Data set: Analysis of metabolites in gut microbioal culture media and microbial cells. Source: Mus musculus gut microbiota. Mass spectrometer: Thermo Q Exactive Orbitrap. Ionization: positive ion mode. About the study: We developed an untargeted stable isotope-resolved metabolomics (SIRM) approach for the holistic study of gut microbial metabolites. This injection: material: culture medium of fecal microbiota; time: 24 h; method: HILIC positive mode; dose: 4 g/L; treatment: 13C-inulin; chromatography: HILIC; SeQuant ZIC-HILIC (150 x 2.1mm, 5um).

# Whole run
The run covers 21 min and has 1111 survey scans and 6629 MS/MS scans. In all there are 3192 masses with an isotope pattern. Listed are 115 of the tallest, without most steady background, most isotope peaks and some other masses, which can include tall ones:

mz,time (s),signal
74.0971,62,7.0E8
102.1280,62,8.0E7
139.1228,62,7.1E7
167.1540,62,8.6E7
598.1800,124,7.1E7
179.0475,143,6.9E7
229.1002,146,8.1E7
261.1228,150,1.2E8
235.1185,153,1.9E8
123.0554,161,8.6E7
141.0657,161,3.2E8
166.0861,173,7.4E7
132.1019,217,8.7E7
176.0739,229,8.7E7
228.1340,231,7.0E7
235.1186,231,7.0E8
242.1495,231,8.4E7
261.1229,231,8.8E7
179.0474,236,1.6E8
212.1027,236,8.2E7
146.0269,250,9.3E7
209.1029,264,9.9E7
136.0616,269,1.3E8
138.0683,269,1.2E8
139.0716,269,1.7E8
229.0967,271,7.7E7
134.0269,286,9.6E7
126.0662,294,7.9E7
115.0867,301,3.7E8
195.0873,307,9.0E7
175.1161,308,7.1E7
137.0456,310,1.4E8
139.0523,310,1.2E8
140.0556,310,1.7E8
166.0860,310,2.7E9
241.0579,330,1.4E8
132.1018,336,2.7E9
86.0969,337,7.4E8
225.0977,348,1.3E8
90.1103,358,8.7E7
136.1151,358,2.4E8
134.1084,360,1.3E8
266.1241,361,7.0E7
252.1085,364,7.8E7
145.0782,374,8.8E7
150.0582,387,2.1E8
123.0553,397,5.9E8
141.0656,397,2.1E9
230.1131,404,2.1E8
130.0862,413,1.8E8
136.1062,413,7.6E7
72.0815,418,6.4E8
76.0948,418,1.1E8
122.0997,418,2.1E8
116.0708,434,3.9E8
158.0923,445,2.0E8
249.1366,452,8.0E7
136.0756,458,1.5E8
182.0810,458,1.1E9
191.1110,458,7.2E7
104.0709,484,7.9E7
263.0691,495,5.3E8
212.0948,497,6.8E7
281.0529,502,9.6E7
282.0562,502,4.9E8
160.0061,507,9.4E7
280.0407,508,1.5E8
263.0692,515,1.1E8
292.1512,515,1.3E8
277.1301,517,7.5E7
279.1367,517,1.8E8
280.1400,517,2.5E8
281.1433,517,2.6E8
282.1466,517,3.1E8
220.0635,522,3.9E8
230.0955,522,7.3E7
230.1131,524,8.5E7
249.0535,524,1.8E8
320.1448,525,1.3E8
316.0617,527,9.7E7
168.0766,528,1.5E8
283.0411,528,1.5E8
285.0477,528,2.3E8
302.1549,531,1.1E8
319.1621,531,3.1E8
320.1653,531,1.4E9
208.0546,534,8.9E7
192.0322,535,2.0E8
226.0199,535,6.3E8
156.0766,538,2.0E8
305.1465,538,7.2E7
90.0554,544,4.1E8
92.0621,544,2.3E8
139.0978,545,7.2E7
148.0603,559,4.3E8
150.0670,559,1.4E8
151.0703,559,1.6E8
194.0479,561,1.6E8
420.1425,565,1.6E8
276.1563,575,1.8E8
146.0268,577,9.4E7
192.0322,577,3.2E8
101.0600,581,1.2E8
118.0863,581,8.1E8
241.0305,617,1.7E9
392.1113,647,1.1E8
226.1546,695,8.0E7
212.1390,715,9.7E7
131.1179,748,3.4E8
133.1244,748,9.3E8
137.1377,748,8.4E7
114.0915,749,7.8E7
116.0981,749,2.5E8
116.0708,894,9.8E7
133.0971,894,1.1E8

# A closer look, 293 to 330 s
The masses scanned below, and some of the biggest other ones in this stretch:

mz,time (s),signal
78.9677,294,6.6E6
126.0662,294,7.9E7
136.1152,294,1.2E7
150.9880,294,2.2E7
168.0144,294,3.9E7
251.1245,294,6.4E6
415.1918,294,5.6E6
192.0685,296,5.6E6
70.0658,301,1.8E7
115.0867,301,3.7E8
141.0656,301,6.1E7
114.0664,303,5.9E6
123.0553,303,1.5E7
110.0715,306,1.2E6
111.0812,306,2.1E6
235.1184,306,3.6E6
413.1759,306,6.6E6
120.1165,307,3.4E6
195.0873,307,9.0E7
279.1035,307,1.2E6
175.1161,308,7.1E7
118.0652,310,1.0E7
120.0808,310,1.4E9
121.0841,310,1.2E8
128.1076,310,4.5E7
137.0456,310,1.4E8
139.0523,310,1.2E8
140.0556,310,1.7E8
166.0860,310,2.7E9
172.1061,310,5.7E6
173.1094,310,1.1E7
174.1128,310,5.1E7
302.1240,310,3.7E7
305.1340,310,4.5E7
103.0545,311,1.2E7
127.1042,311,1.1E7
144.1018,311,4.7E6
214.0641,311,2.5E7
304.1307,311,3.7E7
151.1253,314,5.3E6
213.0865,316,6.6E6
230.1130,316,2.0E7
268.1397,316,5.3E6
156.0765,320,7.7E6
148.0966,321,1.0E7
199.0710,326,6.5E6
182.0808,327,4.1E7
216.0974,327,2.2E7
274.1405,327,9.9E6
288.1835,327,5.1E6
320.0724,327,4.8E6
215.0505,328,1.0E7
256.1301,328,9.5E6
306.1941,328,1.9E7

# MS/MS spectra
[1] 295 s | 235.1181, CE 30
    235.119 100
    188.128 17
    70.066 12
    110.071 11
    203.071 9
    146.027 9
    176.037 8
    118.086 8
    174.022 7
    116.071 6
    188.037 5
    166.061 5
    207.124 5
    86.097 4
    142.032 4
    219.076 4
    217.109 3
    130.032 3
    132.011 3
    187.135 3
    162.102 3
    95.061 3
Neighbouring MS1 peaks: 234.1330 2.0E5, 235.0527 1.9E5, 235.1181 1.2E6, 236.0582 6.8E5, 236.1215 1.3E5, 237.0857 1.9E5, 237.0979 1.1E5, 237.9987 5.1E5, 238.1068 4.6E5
Tentative composition C11H15N4O2+.

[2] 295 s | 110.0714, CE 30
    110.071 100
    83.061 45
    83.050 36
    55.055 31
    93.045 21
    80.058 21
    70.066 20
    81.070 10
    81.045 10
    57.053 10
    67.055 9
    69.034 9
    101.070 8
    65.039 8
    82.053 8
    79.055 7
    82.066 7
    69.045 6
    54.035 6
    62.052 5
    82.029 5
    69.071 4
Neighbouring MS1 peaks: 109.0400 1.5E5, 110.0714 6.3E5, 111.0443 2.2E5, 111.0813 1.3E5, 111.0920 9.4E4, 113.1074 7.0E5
The ion is C5H8N3+. May be an in-source fragment.
Peaks: 54.035 C3H4N+; 55.055 C4H7+; 69.045 C3H5N2+; 70.066 C4H8N+; 81.045 C4H5N2+; 83.061 C4H7N2+; 93.045 C5H5N2+; 110.071 precursor

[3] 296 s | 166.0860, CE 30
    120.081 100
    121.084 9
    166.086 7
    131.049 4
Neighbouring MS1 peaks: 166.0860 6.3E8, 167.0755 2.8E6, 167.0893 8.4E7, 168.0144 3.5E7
Putatively Phenylalanine (C9H11NO2, [M+H]+): NC(Cc1ccccc1)C(=O)O Stereochemistry is not determined.
Peaks: 120.081 C8H10N+; 131.049 C9H7O+; 166.086 precursor

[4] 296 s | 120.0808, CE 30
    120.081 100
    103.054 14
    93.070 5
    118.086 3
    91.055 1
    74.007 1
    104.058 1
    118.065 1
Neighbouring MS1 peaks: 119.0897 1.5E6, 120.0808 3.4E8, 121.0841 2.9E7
Elutes with scan 3, whose fragments include this mass, so it may be a piece formed before the scan. Without that clue: The ion is C8H10N+. May be an in-source fragment.
Peaks: 91.055 C7H7+; 93.070 C7H9+; 103.054 C8H7+; 120.081 precursor

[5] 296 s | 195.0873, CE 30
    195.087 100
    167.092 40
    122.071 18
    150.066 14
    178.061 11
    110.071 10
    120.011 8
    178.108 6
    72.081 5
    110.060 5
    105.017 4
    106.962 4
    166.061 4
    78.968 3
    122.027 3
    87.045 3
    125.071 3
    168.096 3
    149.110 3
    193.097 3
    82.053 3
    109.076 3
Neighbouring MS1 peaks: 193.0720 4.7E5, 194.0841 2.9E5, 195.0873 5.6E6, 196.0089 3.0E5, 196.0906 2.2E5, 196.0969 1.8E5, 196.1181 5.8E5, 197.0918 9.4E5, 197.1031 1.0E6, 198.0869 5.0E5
The ion is C8H11N4O2+. May be an in-source fragment.
Peaks: 87.045 C4H7O2+; 109.076 C6H9N2+; 110.060 C6H8NO+; 110.071 C5H8N3+; 122.071 C6H8N3+; 125.071 C6H9N2O+; 150.066 C7H8N3O+; 166.061 C7H8N3O2+; 167.092 C7H11N4O+; 178.061 C8H8N3O2+; 195.087 precursor

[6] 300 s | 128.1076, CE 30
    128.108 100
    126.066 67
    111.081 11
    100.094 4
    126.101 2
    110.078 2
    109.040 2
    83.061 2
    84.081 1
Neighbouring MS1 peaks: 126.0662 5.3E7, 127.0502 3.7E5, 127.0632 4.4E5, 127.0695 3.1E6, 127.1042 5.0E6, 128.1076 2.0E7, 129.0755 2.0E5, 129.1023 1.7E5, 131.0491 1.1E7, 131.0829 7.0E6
Tentative composition C7H14NO+.

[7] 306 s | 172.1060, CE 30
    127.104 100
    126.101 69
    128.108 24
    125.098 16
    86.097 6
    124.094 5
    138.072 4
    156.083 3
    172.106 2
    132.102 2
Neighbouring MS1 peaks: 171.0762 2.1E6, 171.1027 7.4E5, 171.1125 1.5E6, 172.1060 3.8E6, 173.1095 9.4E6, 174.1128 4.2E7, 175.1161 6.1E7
Neutral losses: CH2O2 to 126.101.

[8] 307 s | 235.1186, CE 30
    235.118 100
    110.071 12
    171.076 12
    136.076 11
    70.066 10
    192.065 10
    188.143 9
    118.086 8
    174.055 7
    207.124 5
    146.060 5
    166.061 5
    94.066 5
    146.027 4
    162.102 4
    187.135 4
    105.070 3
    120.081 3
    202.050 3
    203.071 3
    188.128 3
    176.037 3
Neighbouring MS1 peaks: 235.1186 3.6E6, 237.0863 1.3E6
Tentatively Cyclo(his-pro), O=C1C(Cc2cnc[nH]2)N=C(O)C2CCCN12 or a related isomer (C11H14N4O2, [M+H]+).
Ranked candidates for C11H14N4O2 [M+H]+: Cyclo(his-pro), O=C1C(Cc2cnc[nH]2)N=C(O)C2CCCN12, p=28%; something else, p=72%
Peaks: 70.066 C4H8N+; 94.066 C6H8N+; 105.070 C8H9+; 110.071 C5H8N3+; 118.086 C5H12NO2+; 120.081 C8H10N+; 136.076 C8H10NO+; 146.060 C9H8NO+; 162.102 C9H12N3+; 166.061 C7H8N3O2+; 174.055 C10H8NO2+; 192.065 C8H8N4O2+•; 207.124 C10H15N4O+; 235.118 precursor

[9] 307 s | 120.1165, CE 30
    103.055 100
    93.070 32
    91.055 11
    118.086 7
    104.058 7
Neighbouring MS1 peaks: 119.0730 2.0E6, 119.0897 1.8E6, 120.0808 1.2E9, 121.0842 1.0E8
No annotation. The spectrum may be mixed.

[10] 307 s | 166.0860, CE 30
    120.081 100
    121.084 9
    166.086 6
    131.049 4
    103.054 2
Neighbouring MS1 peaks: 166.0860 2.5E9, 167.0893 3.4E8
[M+H]+, C9H11NO2, NC(Cc1ccccc1)C(=O)O, Phenylalanine [level 2].
Peaks: 103.054 C8H7+; 120.081 C8H10N+; 131.049 C9H7O+; 166.086 precursor

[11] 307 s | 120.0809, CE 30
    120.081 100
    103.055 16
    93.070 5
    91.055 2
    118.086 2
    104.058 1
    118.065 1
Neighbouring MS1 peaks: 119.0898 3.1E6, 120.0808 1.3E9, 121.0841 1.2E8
Elutes with scan 3, which has this ion among its fragments, so it may be a piece formed before the scan. Going by this scan only: The ion is C8H10N+. May be an in-source fragment.
Peaks: 91.055 C7H7+; 93.070 C7H9+; 103.055 C8H7+; 120.081 precursor

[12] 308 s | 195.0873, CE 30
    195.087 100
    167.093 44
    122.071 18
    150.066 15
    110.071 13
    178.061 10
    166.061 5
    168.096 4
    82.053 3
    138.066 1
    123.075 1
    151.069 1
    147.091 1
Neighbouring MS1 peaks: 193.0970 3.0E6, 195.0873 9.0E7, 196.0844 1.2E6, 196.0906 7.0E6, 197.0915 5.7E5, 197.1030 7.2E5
The ion is C8H11N4O2+. Class: Carboxylic acids and derivatives.
Peaks: 110.071 C5H8N3+; 122.071 C6H8N3+; 150.066 C7H8N3O+; 166.061 C7H8N3O2+; 167.093 C7H11N4O+; 178.061 C8H8N3O2+; 195.087 precursor

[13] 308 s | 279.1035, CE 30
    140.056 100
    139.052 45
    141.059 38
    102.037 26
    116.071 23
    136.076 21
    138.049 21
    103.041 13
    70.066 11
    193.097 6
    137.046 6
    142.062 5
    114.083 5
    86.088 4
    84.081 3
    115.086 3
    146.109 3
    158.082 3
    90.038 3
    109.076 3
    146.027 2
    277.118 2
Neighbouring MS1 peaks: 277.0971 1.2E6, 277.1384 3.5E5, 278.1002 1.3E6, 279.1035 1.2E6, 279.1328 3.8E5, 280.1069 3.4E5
The ion at 140.056 would be the monomer if this is a proton-bound dimer. Small ions: 137.046 C5H5N4O+, 70.066 C4H8N+.

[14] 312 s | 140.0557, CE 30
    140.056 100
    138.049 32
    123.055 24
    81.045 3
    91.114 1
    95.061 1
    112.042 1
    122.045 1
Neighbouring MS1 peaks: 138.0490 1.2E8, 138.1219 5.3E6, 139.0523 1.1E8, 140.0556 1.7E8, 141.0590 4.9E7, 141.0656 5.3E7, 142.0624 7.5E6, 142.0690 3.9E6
Not annotated.

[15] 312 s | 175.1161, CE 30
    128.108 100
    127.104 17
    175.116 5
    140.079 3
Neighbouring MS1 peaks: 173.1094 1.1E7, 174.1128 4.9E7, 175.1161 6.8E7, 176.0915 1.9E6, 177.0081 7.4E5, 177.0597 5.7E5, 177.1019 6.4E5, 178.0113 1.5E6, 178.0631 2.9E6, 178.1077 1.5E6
Tentative composition C8H16NO3+. The selected precursor is its M+1 isotope peak.

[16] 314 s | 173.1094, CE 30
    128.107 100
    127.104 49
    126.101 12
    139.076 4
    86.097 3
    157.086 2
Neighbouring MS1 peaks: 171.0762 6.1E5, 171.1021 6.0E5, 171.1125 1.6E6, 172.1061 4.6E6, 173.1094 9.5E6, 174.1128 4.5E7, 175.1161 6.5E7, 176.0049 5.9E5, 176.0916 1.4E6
Neutral losses: CH2O2 to 127.104.

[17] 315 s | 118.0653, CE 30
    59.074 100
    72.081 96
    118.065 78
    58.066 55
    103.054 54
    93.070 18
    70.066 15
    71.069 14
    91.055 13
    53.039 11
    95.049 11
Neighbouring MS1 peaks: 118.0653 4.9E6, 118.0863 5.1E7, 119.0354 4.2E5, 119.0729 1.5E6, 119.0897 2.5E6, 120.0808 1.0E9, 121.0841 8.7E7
The ion is C8H8N+. This scan alone may not settle the call. The spectrum may be mixed.

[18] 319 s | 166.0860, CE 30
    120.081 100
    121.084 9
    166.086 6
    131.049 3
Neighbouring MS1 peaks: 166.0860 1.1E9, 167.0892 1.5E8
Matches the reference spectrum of Phenylalanine. Formula C9H11NO2, ion [M+H]+, structure NC(Cc1ccccc1)C(=O)O.
Peaks: 120.081 C8H10N+; 131.049 C9H7O+; 166.086 precursor

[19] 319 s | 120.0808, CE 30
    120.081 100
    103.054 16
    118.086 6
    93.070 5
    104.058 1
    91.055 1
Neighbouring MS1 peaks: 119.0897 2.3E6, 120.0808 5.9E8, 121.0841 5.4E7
This mass peaks at the same time as that of scan 3, which has this ion among its fragments, so it may be a piece broken off in the ion source. Going by this scan only: The ion is C8H10N+. May be an in-source fragment.
Peaks: 91.055 C7H7+; 93.070 C7H9+; 103.054 C8H7+; 120.081 precursor

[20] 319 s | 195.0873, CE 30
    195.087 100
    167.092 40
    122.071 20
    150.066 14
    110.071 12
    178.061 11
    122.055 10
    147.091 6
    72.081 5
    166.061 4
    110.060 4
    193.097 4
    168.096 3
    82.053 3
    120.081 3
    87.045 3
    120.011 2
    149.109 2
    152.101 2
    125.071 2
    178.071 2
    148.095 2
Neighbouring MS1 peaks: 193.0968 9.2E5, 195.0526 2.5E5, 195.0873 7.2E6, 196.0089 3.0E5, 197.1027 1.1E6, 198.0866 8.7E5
The ion is C8H11N4O2+. Class: Carboxylic acids and derivatives. May be an in-source fragment.
Peaks: 87.045 C4H7O2+; 110.060 C6H8NO+; 110.071 C5H8N3+; 122.071 C6H8N3+; 125.071 C6H9N2O+; 150.066 C7H8N3O+; 166.061 C7H8N3O2+; 167.092 C7H11N4O+; 178.061 C8H8N3O2+; 195.087 precursor

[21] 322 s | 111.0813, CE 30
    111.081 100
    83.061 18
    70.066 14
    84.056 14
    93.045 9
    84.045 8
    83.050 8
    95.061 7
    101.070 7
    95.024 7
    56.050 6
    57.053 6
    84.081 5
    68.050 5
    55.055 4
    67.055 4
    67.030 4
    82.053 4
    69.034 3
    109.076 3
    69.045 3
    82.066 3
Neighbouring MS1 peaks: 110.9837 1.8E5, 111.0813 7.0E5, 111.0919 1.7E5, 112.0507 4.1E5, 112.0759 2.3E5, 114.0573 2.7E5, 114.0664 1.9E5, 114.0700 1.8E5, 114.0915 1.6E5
This mass peaks at the same time as that of scan 6, which has this ion among its fragments, so it may be a piece broken off in the ion source. Without that clue: Neutral losses: C2H4 to 83.050, C3H6 to 69.034. Small ions: 95.061 C5H7N2+, 83.061 C4H7N2+, 83.050 C5H7O+, 82.066 C5H8N+, 70.066 C4H8N+, 69.045 C3H5N2+, 69.034 C4H5O+, 67.055 C5H7+, 67.030 C3H3N2+.

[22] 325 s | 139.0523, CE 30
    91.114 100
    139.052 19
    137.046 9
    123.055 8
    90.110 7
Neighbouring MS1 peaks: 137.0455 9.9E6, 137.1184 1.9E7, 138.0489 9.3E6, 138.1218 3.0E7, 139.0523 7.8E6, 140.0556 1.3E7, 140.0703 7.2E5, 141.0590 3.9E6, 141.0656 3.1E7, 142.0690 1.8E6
No annotation.

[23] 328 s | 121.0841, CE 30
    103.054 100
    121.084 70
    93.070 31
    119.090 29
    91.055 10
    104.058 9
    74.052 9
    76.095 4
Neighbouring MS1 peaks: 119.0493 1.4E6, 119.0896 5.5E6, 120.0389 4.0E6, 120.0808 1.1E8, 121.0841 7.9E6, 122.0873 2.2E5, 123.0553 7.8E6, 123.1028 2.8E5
The ion is C8H10N+. The selected precursor is its M+1 isotope peak.

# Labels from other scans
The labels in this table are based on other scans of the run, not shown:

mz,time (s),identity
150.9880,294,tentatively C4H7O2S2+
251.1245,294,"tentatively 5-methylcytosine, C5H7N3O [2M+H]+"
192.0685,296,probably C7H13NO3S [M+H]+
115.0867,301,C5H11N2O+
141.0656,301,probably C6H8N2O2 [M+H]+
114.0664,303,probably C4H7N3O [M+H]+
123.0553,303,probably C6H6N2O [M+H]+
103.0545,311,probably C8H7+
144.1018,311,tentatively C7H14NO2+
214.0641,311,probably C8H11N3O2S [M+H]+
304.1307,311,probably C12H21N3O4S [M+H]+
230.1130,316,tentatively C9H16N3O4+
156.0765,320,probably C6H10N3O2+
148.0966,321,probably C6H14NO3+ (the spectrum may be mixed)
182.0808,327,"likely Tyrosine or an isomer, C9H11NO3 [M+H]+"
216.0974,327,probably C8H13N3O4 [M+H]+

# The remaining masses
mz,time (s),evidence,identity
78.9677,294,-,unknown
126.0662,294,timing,probably [M+H]+ of the molecule that gives 251.1245 (tentatively 5-methylcytosine)
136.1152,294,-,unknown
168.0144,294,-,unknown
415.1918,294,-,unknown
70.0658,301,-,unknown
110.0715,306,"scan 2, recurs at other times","C5H8N3+ (perhaps background, or a peak's tail)"
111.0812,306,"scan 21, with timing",probably an in-source fragment of the molecule that gives 128.1076 (tentatively C7H14NO+)
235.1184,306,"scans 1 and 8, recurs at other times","tentatively Cyclo(his-pro) or an isomer, C11H14N4O2 [M+H]+ (perhaps background, or a peak's tail)"
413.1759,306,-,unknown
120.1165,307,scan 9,unknown
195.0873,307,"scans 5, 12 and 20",C8H11N4O2+
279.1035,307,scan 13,unknown
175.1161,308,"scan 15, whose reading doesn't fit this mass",unknown
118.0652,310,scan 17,probably C8H8N+ (the spectrum may be mixed)
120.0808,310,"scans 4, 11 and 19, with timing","C8H10N+, probably an in-source fragment of the molecule that gives 166.0860 (putatively Phenylalanine)"
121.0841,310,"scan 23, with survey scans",probably an isotope peak of 120.0808
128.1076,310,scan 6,tentatively C7H14NO+
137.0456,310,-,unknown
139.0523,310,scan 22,unknown
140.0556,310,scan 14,unknown
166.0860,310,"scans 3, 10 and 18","putatively Phenylalanine, C9H11NO2 [M+H]+"
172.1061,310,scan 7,unknown
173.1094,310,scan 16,unknown
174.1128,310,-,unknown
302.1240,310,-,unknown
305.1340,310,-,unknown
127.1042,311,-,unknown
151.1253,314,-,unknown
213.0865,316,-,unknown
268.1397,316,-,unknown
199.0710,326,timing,probably [M+H-NH3]+ of the molecule that gives 216.0974 (C8H13N3O4)
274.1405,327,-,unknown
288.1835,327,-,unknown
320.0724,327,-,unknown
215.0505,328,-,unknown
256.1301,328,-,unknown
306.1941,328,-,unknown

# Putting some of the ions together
- At 294 s, 2 masses probably come from one molecule, tentatively 5-methylcytosine (C5H7N3O): 251.1245 [2M+H]+ and 126.0662 [M+H]+.
- At 310 s, 2 masses probably come from one molecule, putatively Phenylalanine (C9H11NO2): 166.0860 [M+H]+ and 120.0808 fragment.
- At 327 s, 2 masses probably come from one molecule, C8H13N3O4: 216.0974 [M+H]+ and 199.0710 [M+H-NH3]+.